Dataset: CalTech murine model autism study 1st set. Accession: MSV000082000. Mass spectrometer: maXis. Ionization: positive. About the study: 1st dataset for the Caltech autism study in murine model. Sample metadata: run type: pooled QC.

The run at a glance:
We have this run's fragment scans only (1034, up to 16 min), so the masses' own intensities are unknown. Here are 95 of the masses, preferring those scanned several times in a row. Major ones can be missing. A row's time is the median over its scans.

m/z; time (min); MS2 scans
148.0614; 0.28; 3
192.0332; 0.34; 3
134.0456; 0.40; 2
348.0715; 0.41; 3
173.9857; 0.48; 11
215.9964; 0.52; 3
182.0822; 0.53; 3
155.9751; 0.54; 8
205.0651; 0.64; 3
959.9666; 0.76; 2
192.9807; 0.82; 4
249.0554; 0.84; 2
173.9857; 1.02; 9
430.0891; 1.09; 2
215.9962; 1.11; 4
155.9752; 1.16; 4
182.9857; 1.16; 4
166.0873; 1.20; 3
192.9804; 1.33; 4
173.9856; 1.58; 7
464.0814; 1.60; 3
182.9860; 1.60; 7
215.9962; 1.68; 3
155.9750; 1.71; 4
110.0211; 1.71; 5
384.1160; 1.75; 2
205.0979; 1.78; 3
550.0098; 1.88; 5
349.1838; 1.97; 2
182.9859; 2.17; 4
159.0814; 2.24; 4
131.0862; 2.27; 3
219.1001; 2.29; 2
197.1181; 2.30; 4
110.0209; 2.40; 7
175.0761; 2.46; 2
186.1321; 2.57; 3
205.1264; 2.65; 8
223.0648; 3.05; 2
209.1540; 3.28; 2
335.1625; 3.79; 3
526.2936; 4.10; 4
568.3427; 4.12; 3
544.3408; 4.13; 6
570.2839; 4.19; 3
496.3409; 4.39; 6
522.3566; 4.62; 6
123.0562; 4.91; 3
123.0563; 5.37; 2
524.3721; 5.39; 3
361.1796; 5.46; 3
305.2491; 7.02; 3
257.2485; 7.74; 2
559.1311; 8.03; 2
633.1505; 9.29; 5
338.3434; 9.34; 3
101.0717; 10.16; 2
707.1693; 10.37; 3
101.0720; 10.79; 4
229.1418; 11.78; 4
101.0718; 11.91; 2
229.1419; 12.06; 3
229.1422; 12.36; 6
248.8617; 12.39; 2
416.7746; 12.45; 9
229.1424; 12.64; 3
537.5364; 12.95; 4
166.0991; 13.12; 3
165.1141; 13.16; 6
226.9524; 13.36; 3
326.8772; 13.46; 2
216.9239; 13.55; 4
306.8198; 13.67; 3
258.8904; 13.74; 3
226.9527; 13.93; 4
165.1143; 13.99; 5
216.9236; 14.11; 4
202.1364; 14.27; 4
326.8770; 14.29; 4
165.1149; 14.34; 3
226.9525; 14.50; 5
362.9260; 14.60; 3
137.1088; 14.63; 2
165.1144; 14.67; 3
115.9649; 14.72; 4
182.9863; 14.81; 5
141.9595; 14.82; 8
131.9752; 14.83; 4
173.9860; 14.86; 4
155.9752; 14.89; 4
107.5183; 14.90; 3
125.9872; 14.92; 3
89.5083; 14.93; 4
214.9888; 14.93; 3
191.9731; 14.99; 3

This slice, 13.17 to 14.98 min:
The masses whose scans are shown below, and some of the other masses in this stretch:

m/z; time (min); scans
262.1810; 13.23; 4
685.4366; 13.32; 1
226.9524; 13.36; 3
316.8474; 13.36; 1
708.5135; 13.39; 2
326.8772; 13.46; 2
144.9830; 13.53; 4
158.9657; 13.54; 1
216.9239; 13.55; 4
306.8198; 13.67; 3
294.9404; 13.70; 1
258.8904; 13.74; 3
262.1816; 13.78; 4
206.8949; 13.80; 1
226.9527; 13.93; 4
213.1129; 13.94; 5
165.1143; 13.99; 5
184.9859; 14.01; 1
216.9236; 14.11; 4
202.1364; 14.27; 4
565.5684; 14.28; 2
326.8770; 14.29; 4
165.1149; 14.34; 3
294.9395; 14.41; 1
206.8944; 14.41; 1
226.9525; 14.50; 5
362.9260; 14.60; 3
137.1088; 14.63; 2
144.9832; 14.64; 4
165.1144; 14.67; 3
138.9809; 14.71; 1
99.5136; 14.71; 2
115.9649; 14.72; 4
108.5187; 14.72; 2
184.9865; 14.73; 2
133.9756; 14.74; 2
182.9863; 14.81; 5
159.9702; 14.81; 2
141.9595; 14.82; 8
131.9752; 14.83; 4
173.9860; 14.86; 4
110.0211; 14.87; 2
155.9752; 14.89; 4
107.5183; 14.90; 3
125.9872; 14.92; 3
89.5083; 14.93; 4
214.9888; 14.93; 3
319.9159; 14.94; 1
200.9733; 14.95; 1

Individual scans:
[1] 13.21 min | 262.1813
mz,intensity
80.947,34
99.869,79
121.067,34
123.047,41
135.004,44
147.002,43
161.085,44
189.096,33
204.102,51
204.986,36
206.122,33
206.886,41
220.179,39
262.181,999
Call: Best ion formula, uncertain: C16H24NO2+. This scan alone may not settle the call.

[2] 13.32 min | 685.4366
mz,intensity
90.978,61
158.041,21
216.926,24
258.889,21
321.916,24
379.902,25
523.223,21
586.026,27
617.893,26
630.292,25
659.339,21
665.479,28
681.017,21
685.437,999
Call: Best ion formula, uncertain: C42H63NaO4P+. This ion alone may not settle the call.

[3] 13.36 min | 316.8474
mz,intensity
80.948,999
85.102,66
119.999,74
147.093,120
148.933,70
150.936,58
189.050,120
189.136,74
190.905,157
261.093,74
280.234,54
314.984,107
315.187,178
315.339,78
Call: Reads as inorganic or metal-containing ion. This scan alone may not settle the call. Confidence 0.75.

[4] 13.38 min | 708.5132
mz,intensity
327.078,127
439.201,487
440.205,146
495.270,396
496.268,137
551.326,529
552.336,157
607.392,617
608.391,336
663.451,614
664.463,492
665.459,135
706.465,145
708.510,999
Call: Losses from the precursor: C2H7N to 663.451. Ranked ion formulas (unconfirmed): C51H66NO+ 0.10.

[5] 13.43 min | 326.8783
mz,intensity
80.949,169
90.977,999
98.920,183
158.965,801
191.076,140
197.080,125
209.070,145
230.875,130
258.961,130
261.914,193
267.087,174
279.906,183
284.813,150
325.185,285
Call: Reads as inorganic or metal-containing ion. This scan alone may not settle the call. Confidence 0.78.

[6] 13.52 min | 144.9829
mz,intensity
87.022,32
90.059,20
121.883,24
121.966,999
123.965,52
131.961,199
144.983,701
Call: Reads as inorganic or metal-containing ion. This scan alone may not settle the call. Confidence 0.67.

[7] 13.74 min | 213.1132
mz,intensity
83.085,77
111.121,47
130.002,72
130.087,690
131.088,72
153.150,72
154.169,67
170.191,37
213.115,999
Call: Unassigned.

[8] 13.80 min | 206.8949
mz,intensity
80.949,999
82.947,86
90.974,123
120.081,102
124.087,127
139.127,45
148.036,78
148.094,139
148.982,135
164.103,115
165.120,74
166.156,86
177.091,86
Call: Likely salt cluster ion: CHO2Cl2Na4+. This scan alone may not settle the call. Confidence 0.90.

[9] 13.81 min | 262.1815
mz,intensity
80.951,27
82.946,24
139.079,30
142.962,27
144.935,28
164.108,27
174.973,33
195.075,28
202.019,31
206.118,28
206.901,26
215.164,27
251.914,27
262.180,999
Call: Best ion formula, uncertain: C16H24NO2+. This scan alone may not settle the call.

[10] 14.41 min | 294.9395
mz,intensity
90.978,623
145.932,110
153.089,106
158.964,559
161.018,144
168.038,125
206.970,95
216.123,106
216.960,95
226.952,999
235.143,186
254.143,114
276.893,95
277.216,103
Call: Reads as salt cluster ion. Confidence 0.80.

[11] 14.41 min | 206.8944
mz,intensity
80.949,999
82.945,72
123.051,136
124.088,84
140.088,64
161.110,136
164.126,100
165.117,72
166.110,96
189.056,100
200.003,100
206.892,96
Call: Reads as inorganic or metal-containing ion. This scan alone may not settle the call. Confidence 0.75.

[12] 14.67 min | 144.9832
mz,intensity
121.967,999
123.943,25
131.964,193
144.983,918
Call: Reads as inorganic or metal-containing ion. Confidence 0.80.

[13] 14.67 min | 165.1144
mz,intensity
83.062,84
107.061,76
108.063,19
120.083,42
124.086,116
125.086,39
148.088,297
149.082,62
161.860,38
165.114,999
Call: Best ion formula, uncertain: C8H13N4+. This scan alone may not settle the call.

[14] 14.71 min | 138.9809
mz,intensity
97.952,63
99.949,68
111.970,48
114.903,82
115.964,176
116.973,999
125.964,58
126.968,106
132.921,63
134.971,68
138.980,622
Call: Reads as inorganic or metal-containing ion. Confidence 0.80.

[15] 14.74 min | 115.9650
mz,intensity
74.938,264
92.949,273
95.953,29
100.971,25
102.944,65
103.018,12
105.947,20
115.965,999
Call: Reads as inorganic or metal-containing ion. Confidence 0.80.

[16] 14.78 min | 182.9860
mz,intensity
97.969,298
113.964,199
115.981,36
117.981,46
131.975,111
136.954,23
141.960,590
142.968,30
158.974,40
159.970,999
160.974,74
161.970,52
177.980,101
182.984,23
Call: Reads as inorganic or metal-containing ion. Confidence 0.80.

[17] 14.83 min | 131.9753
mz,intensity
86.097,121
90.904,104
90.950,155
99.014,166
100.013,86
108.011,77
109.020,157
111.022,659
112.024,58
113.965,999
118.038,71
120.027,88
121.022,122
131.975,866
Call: Best ion formula, uncertain: C3H2NO3S+. May be an in-source fragment.

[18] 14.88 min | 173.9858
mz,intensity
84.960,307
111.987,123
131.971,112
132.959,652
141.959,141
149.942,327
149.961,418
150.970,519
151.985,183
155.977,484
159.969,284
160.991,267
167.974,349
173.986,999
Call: Reads as inorganic or metal-containing ion. Confidence 0.80.

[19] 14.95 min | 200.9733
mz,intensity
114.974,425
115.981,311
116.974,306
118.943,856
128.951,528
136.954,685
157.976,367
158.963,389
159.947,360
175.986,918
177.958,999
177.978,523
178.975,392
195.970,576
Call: Reads as inorganic or metal-containing ion. Confidence 0.80.

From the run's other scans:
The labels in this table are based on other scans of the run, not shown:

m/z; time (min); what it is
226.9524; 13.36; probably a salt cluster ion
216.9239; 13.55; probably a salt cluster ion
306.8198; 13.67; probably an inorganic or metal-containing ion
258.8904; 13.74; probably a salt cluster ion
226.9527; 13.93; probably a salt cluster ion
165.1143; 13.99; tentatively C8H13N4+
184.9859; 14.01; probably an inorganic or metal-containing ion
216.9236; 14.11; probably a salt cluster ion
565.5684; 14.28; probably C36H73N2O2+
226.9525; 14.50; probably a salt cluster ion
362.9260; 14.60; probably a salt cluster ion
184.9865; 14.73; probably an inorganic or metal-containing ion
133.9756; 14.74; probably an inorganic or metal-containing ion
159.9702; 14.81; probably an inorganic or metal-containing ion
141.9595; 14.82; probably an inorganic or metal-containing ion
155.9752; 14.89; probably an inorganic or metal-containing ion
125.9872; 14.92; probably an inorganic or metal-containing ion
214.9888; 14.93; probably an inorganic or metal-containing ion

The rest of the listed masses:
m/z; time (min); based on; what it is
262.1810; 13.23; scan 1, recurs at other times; tentatively C16H24NO2+ (perhaps background, or a peak's tail)
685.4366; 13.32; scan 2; tentatively C42H63NaO4P+
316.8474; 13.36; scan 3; probably an inorganic or metal-containing ion
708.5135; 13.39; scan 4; unknown
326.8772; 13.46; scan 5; probably an inorganic or metal-containing ion
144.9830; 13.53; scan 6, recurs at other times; probably an inorganic or metal-containing ion (perhaps background, or a peak's tail)
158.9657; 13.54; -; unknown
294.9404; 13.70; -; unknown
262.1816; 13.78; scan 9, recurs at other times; tentatively C16H24NO2+ (perhaps background, or a peak's tail)
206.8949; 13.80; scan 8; probably a salt cluster ion
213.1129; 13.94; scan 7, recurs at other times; unknown (perhaps background, or a peak's tail)
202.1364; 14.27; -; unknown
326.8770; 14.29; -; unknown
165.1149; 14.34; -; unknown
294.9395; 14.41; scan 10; probably a salt cluster ion
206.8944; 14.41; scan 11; probably an inorganic or metal-containing ion
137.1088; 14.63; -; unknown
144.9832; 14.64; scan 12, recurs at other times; probably an inorganic or metal-containing ion (perhaps background, or a peak's tail)
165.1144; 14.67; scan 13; tentatively C8H13N4+
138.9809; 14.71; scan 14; probably an inorganic or metal-containing ion
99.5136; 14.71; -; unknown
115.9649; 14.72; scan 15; probably an inorganic or metal-containing ion
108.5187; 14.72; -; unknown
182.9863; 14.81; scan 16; probably an inorganic or metal-containing ion
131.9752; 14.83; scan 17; tentatively C3H2NO3S+
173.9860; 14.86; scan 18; probably an inorganic or metal-containing ion
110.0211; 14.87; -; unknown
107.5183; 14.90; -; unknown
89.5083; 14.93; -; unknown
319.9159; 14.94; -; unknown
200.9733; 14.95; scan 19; probably an inorganic or metal-containing ion